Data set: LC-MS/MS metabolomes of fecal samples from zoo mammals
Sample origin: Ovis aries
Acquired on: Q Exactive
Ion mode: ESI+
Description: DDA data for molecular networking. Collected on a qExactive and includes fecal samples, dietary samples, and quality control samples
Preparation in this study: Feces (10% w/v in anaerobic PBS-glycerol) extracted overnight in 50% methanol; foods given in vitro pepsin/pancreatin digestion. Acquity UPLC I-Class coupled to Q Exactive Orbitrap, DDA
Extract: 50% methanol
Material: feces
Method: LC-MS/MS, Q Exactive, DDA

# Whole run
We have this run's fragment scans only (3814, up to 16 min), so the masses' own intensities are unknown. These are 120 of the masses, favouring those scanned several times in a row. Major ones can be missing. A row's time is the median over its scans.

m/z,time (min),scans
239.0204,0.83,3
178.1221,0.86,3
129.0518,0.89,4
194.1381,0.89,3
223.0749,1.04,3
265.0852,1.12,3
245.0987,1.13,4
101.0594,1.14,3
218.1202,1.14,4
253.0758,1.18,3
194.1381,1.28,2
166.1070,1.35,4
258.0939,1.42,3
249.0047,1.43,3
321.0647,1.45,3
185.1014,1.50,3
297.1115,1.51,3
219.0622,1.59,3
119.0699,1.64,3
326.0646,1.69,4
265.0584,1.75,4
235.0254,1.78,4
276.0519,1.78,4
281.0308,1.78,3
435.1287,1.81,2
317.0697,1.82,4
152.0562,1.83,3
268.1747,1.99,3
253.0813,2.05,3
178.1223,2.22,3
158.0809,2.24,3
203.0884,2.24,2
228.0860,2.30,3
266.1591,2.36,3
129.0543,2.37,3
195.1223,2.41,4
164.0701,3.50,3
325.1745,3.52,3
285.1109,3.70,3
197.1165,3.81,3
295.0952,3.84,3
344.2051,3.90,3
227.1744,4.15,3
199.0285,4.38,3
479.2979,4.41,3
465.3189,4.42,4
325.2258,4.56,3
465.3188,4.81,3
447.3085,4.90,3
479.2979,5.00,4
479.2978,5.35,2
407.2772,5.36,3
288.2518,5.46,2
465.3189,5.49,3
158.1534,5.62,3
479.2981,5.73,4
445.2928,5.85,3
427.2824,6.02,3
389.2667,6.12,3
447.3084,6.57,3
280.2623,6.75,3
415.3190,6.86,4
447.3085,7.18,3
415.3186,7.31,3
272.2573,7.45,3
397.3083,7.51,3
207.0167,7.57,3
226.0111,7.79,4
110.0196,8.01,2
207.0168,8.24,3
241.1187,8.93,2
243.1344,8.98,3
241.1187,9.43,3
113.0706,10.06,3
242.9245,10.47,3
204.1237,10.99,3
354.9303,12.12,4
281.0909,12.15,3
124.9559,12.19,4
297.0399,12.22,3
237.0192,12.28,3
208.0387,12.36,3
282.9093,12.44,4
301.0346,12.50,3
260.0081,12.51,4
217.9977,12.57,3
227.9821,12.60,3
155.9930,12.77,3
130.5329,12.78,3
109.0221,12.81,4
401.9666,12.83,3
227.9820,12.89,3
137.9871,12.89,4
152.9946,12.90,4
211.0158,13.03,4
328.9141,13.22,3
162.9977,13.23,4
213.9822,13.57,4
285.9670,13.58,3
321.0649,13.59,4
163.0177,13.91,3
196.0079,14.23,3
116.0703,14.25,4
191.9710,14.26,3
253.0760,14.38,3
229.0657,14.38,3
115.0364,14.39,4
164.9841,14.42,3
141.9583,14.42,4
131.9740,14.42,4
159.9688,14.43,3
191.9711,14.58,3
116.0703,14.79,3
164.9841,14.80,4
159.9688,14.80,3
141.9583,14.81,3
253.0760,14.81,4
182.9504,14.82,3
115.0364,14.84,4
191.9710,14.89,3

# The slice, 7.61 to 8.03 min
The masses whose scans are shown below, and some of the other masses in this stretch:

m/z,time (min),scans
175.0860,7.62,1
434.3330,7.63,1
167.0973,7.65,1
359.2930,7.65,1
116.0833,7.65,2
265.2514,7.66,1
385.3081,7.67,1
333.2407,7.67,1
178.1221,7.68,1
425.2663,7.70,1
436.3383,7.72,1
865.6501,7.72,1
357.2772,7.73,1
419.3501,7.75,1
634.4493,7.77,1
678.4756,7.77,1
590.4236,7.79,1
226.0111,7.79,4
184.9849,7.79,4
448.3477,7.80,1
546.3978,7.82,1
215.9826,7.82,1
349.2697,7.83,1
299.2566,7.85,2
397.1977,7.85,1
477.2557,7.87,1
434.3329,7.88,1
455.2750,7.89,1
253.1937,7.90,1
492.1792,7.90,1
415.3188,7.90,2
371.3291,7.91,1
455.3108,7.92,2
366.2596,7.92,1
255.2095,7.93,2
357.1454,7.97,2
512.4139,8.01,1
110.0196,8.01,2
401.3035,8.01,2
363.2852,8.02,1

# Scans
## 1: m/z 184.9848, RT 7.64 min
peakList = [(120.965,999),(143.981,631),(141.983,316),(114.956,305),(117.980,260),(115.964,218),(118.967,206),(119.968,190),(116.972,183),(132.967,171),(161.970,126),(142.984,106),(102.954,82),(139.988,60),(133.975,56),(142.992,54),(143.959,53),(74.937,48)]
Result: Likely inorganic or metal-containing ion.

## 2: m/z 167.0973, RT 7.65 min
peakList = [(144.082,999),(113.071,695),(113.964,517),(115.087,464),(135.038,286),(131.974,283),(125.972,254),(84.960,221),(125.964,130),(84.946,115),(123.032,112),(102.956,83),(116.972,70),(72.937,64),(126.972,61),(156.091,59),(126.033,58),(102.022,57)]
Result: No confident match or formula.

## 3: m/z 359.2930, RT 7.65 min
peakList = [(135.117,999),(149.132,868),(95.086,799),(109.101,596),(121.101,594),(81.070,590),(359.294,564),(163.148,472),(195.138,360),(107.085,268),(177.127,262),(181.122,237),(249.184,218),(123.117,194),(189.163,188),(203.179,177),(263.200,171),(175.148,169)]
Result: [M+H-H2O]+, C24H40O3, CC(CCC(=O)O)C1CCC2C3CCC4CC(O)CCC4(C)C3CCC12C, Lithocholic acid [level 2].
Annotated peaks:
359.294 C24H39O2+ precursor
263.200 C17H27O2+ (loss of C7H12)
249.184 C16H25O2+ (loss of C8H14)
203.179 C15H23+ (loss of C9H16O2)
195.138 C12H19O2+ (loss of C12H20)
189.163 C14H21+ (loss of C10H18O2)
181.122 C11H17O2+ (loss of C13H22)
177.127 C12H17O+ (loss of C12H22O)
175.148 C13H19+ (loss of C11H20O2)
163.148 C12H19+ (loss of C12H20O2)
149.132 C11H17+
135.117 C10H15+
123.117 C9H15+
121.101 C9H13+
109.101 C8H13+
107.085 C8H11+
95.086 C7H11+
81.070 C6H9+

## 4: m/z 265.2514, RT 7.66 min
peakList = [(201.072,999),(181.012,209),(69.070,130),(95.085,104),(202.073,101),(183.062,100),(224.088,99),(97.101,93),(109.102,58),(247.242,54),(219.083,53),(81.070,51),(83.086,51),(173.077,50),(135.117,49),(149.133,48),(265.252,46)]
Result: Ion formula C18H33O+; adduct and structure open. A better scan would help confirm this. Some main peaks are unassigned, so the spectrum may be mixed.

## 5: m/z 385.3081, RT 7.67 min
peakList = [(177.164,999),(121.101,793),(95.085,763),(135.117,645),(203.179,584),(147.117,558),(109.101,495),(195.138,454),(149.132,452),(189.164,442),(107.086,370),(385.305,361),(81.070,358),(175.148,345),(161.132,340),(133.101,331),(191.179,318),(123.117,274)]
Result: Ion formula C26H41O2+; adduct and structure open.
Annotated peaks:
203.179 C15H23+ (loss of C11H18O2)
195.138 C12H19O2+ (loss of C14H22)
191.179 C14H23+ (loss of C12H18O2)
189.164 C14H21+ (loss of C12H20O2)
177.164 C13H21+
175.148 C13H19+
161.132 C12H17+
149.132 C11H17+
147.117 C11H15+
135.117 C10H15+
133.101 C10H13+
123.117 C9H15+
121.101 C9H13+
109.101 C8H13+
107.086 C8H11+
95.085 C7H11+
81.070 C6H9+

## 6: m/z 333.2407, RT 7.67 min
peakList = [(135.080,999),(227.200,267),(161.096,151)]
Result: Ion formula C21H33O3+; adduct and structure open.
Annotated peaks:
227.200 C14H27O2+ (loss of C7H6O)
161.096 C11H13O+ (loss of C10H20O2)
135.080 C9H11O+ (loss of C12H22O2)

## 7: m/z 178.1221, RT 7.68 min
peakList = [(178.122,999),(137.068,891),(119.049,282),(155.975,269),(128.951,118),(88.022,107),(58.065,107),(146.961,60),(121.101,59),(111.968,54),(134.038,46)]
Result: Tentative composition C11H16NO+.

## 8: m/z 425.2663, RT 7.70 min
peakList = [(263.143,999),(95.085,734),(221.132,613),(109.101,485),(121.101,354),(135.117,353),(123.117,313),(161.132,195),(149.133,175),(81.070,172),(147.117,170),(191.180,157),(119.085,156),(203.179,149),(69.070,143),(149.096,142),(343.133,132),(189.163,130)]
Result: Tentative composition C27H37O4+.
Annotated peaks:
263.143 C19H19O+ (loss of C8H18O3)
221.132 C17H17+
203.179 C15H23+
191.180 C14H23+
189.163 C14H21+
161.132 C12H17+
149.133 C11H17+
149.096 C10H13O+
147.117 C11H15+
135.117 C10H15+
123.117 C9H15+
121.101 C9H13+
119.085 C9H11+
109.101 C8H13+
95.085 C7H11+
81.070 C6H9+
69.070 C5H9+

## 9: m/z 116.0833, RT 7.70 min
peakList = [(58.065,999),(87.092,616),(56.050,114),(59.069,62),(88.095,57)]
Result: Low-mass fragments fit 58.065 C3H8N+, 56.050 C3H6N+.

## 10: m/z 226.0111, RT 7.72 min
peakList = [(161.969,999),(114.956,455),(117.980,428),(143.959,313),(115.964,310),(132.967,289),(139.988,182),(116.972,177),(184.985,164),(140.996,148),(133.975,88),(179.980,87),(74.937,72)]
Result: Likely inorganic or metal-containing ion.

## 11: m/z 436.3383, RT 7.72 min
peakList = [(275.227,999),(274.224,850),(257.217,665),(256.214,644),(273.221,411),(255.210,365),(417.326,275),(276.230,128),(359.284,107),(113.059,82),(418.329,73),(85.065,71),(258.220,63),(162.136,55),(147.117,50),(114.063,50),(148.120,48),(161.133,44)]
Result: Low-mass fragments fit 147.117 C11H15+, 113.059 C6H9O2+, 85.065 C5H9O+.

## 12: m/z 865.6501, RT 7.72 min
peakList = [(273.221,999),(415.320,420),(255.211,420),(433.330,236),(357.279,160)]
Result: Ion formula C54H89O8+; adduct and structure open.
Annotated peaks:
433.330 C27H45O4+
415.320 C27H43O3+
357.279 C24H37O2+
273.221 C19H29O+
255.211 C19H27+

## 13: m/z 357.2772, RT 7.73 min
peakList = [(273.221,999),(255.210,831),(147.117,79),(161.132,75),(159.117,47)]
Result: Ion formula C24H37O2+; adduct and structure open.
Annotated peaks:
273.221 C19H29O+ (loss of C5H8O)
255.210 C19H27+ (loss of C5H10O2)
161.132 C12H17+ (loss of C12H20O2)
159.117 C12H15+ (loss of C12H22O2)
147.117 C11H15+

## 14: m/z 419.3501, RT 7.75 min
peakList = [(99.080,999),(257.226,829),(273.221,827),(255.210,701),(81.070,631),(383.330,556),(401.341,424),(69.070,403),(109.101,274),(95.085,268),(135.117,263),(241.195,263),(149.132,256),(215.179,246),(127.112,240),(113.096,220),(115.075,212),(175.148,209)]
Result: Ion formula C27H47O3+; adduct and structure open.
Annotated peaks:
401.341 C27H45O2+ (loss of H2O)
383.330 C27H43O+ (loss of 2 H2O)
273.221 C19H29O+ (loss of C8H18O2)
257.226 C19H29+ (loss of C8H18O3)
215.179 C16H23+
175.148 C13H19+
149.132 C11H17+
135.117 C10H15+
127.112 C8H15O+
115.075 C6H11O2+
113.096 C7H13O+
109.101 C8H13+
99.080 C6H11O+
95.085 C7H11+
81.070 C6H9+
69.070 C5H9+

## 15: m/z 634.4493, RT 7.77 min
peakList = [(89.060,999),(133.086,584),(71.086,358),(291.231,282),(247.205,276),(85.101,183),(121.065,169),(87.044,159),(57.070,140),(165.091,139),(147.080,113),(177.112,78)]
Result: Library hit: Nonoxynol-9; C33H60O10; [M+NH4]+; CCCCCCCCCc1ccc(OCCOCCOCCOCCOCCOCCOCCOCCOCCO)cc1.
Annotated peaks:
291.231 C19H31O2+ from *CCOCCOc1ccc(CCCCCCCCC)cc1
247.205 C17H27O+ from *CCOc1ccc(CCCCCCCCC)cc1
177.112 C8H17O4+ from *CCOCCOCCOCCO
165.091 C10H13O2+
147.080 C10H11O+
133.086 C6H13O3+ from *CCOCCOCCO
121.065 C8H9O+
89.060 C4H9O2+ from *CCOCCO
87.044 C4H7O2+
85.101 C6H13+ from *CCCCCC
71.086 C5H11+ from *CCCCC
57.070 C4H9+ from *CCCC

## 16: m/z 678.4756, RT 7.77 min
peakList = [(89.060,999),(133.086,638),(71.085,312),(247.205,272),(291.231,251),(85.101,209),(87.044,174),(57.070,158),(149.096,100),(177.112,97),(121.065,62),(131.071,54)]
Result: Ion C35H68NO11+, likely [M+NH4]+ of C35H64O11; structure open. Class: Phenol ethers.
Annotated peaks:
291.231 C19H31O2+
247.205 C17H27O+
177.112 C8H17O4+
149.096 C10H13O+
133.086 C6H13O3+
131.071 C6H11O3+
121.065 C8H9O+
89.060 C4H9O2+
87.044 C4H7O2+
85.101 C6H13+
71.085 C5H11+
57.070 C4H9+
Candidates for C35H64O11 [M+NH4]+, with the chance of each:
29% CCCCCCCCCc1ccc(OCCOCCOCCOCCOCCOCCOCCOCCOCCOCCO)cc1
14% CCCCCCC(C)(C)c1ccc(OCCOCCOCCOCCOCCOCCOCCOCCOCCOCCO)cc1
6% CC(C)C(C)CC(C)(C)c1ccc(OCCOCCOCCOCCOCCOCCOCCOCCOCCOCCO)cc1
3% CC(C)CCCCCCc1ccc(OCCOCCOCCOCCOCCOCCOCCOCCOCCOCCO)cc1
48% not listed

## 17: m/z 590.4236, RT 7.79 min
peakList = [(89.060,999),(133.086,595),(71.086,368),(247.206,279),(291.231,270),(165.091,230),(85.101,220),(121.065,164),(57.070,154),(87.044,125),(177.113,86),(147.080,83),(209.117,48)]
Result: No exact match. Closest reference: Nonoxynol-9, CCCCCCCCCc1ccc(OCCOCCOCCOCCOCCOCCOCCOCCOCCO)cc1 ([M+NH4]+ 634.4525), shifted by -44.0262 (-C2H4O). So [M+NH4]+ of C31H56O9. The link is tentative.
Annotated peaks:
291.231 C19H31O2+
247.206 C17H27O+
209.117 C12H17O3+
165.091 C10H13O2+
147.080 C10H11O+
121.065 C8H9O+
87.044 C4H7O2+
85.101 C6H13+
71.086 C5H11+
57.070 C4H9+

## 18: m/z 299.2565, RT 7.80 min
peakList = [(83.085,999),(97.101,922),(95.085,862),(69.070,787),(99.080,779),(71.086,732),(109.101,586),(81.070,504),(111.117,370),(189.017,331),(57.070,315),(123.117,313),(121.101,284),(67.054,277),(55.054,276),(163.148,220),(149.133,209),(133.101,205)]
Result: Ion formula C18H35O3+; adduct and structure open.
Annotated peaks:
163.148 C12H19+
149.133 C11H17+
133.101 C10H13+
123.117 C9H15+ (loss of C9H20O3)
121.101 C9H13+
111.117 C8H15+ (loss of C10H20O3)
109.101 C8H13+ (loss of C10H22O3)
99.080 C6H11O+
97.101 C7H13+
95.085 C7H11+
83.085 C6H11+
81.070 C6H9+
71.086 C5H11+
69.070 C5H9+
67.054 C5H7+
57.070 C4H9+
55.054 C4H7+

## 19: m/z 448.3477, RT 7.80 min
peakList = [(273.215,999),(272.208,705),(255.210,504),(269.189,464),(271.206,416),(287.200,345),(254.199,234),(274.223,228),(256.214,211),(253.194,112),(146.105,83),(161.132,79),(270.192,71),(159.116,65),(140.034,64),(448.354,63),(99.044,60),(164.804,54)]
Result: Tentative composition C28H47O4+. What was isolated is the M+1 isotope of that ion.

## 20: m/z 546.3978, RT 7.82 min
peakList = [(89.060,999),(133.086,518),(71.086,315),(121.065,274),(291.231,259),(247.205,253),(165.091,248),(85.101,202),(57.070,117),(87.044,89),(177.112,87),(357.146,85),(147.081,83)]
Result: Ion C29H56NO8+, likely [M+NH4]+ of C29H52O8; structure open. Class: Phenol ethers.
Annotated peaks:
291.231 C19H31O2+
247.205 C17H27O+
165.091 C10H13O2+
147.081 C10H11O+
121.065 C8H9O+
87.044 C4H7O2+
85.101 C6H13+
71.086 C5H11+
57.070 C4H9+
Candidates for C29H52O8 [M+NH4]+, with the chance of each:
49% CCCCCCCCCc1ccc(OCCOCCOCCOCCOCCOCCOCCO)cc1
6% CCCCCCC(C)(C)c1ccc(OCCOCCOCCOCCOCCOCCOCCO)cc1
5% CCC(C)CCC(CC)c1ccc(OCCOCCOCCOCCOCCOCCOCCO)cc1
3% CC(C)CCCCCCc1ccc(OCCOCCOCCOCCOCCOCCOCCO)cc1
37% not listed

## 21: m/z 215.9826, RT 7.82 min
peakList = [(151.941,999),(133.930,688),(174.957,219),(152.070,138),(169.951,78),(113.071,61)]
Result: Likely inorganic or metal-containing ion.

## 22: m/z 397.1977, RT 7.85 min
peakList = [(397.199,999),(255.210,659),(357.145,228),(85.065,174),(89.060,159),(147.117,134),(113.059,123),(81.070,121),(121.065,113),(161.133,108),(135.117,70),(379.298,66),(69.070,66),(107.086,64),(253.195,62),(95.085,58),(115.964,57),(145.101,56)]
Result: Tentative composition C22H30NaO5+. A better scan would help confirm this.
Annotated peaks:
397.199 C22H30NaO5+ precursor
255.210 C19H27+ (loss of C3H3NaO5)
253.195 C19H25+ (loss of C3H5NaO5)
161.133 C12H17+
147.117 C11H15+
145.101 C11H13+
135.117 C10H15+
121.065 C8H9O+
113.059 C6H9O2+
107.086 C8H11+
95.085 C7H11+
85.065 C5H9O+
81.070 C6H9+
69.070 C5H9+

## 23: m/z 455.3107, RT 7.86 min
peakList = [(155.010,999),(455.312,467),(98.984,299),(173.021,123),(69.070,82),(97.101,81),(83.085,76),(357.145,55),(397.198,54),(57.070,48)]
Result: Tentative composition C27H44NaO4+. Another ion of the same compound would help confirm this.
Annotated peaks:
455.312 C27H44NaO4+ precursor
173.021 C8H6NaO3+
97.101 C7H13+
83.085 C6H11+
69.070 C5H9+
57.070 C4H9+

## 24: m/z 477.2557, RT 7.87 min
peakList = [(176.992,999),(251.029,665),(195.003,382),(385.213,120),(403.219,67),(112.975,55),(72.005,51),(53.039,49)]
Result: Tentatively the lipid LPG O-15:1 (C21H43O8P, [M+Na]+).
Annotated peaks:
251.029 C6H13NaO7P+
195.003 C3H9NaO6P+
176.992 C3H7NaO5P+
53.039 C4H5+

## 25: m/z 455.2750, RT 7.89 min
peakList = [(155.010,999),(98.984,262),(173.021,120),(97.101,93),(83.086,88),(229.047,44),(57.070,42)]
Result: Comes out with scan 24, and together they fit one molecule, C21H43O8P, as [M+Na]+ there and [M+H]+ here. Tentatively the lipid LPG O-15:1 (C21H43O8P, [M+H]+).
Annotated peaks:
229.047 C6H14O7P+
173.021 C3H10O6P+
155.010 C3H8O5P+
98.984 H4O4P+
97.101 C7H13+
83.086 C6H11+
57.070 C4H9+

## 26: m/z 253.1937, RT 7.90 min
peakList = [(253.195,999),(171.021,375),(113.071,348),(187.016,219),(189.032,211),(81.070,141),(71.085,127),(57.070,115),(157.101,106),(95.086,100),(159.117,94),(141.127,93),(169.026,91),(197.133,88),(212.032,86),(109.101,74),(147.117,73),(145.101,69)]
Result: Tentative composition C19H25+. May be an in-source fragment.

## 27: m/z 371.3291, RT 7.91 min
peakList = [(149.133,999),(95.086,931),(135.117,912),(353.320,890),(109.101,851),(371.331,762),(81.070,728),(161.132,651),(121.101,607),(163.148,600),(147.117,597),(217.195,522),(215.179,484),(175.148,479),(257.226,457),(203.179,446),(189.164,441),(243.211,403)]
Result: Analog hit: 24(S)-hydroxycholesterol | CC(C)C(O)CCC(C)C1CCC2C3CC=C4CC(O)CCC4(C)C3CCC12C | [M+H-H2O]+ | delta -14.0157 | -CH2. Ion formula C26H43O+.
Annotated peaks:
371.331 C26H43O+ precursor
353.320 C26H41+ (loss of H2O)
257.226 C19H29+ (loss of C7H14O)
243.211 C18H27+ (loss of C8H16O)
217.195 C16H25+ (loss of C10H18O)
215.179 C16H23+ (loss of C10H20O)
203.179 C15H23+ (loss of C11H20O)
189.164 C14H21+ (loss of C12H22O)
175.148 C13H19+ (loss of C13H24O)
163.148 C12H19+
161.132 C12H17+
149.133 C11H17+
147.117 C11H15+
135.117 C10H15+
121.101 C9H13+
109.101 C8H13+
95.086 C7H11+
81.070 C6H9+

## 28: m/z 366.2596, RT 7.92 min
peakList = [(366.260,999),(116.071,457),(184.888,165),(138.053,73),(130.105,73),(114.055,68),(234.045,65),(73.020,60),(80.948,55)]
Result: Tentatively Ser-C16:0, CCCCCCCCCCCCCCCC(=O)NC(CO)C(=O)O or a related isomer (C19H37NO4, [M+Na]+). Another ion of the same compound would help confirm this.
Annotated peaks:
366.260 C19H37NNaO4+ precursor
138.053 C5H9NNaO2+
116.071 C5H10NO2+
114.055 C5H8NO2+

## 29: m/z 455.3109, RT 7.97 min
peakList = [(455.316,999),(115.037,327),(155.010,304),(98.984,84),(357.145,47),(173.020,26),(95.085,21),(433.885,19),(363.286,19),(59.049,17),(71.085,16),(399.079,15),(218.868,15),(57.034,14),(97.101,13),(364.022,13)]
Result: Ion C27H44NaO4+, likely [M+Na]+ of C27H44O4; structure open. Another ion of the same compound would help confirm this.
Annotated peaks:
455.316 C27H44NaO4+ precursor
363.286 C21H40NaO3+ (loss of C6H4O)
173.020 C8H6NaO3+
115.037 C3H8NaO3+
97.101 C7H13+
95.085 C7H11+
71.085 C5H11+
59.049 C3H7O+
57.034 C3H5O+

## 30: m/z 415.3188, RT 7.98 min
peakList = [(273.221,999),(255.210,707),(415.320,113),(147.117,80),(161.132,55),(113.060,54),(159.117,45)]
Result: Ion formula C27H43O3+; adduct and structure open.
Annotated peaks:
415.320 C27H43O3+ precursor
273.221 C19H29O+ (loss of C8H14O2)
255.210 C19H27+ (loss of C8H16O3)
161.132 C12H17+
159.117 C12H15+
147.117 C11H15+
113.060 C6H9O2+

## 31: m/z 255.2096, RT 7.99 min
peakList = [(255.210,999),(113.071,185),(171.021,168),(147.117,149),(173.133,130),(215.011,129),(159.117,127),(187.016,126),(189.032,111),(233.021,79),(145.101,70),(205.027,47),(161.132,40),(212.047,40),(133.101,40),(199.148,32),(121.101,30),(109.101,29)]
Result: Ion formula C19H27+; adduct and structure open. A better scan would help confirm this.

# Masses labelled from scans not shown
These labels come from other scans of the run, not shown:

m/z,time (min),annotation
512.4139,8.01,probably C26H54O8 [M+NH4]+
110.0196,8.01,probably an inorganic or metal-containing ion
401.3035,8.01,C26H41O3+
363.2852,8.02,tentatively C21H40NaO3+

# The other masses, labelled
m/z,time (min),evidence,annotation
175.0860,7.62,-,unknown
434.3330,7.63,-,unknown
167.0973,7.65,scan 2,unknown
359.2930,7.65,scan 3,"putatively Lithocholic acid, C24H40O3 [M+H-H2O]+"
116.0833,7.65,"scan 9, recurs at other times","unknown (perhaps background, or a peak's tail)"
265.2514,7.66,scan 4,probably C18H33O+ (the spectrum may be mixed)
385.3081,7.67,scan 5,C26H41O2+
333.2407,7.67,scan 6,C21H33O3+
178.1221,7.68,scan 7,tentatively C11H16NO+
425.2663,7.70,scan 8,tentatively C27H37O4+
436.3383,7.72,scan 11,unknown
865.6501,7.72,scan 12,C54H89O8+
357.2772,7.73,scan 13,C24H37O2+
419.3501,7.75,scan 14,C27H47O3+
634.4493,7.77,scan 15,"putatively Nonoxynol-9, C33H60O10 [M+NH4]+, usually a lab contaminant"
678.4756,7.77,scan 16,probably C35H64O11 [M+NH4]+
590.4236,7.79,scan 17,probably C31H56O9 [M+NH4]+
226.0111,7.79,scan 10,probably an inorganic or metal-containing ion
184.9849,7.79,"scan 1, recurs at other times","probably an inorganic or metal-containing ion (perhaps background, or a peak's tail)"
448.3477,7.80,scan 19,perhaps an isotope peak of C28H47O4+
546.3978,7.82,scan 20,probably C29H52O8 [M+NH4]+
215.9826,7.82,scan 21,probably an inorganic or metal-containing ion
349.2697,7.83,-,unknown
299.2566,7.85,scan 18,C18H35O3+
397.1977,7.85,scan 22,tentatively C22H30NaO5+
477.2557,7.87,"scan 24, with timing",probably [M+Na]+ of the molecule that gives 455.2750 (tentatively LPG O-15:1)
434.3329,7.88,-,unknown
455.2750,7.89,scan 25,"tentatively LPG O-15:1, C21H43O8P [M+H]+"
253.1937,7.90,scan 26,tentatively C19H25+
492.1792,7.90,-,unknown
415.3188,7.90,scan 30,C27H43O3+
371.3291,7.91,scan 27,C26H43O+
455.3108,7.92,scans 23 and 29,probably C27H44O4 [M+Na]+
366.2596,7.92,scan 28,"tentatively Ser-C16:0 or an isomer, C19H37NO4 [M+Na]+"
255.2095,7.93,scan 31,probably C19H27+
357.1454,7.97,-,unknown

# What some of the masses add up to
- At 7.89 min, 2 masses probably come from one molecule, tentatively LPG O-15:1 (C21H43O8P): 455.2750 [M+H]+ and 477.2557 [M+Na]+.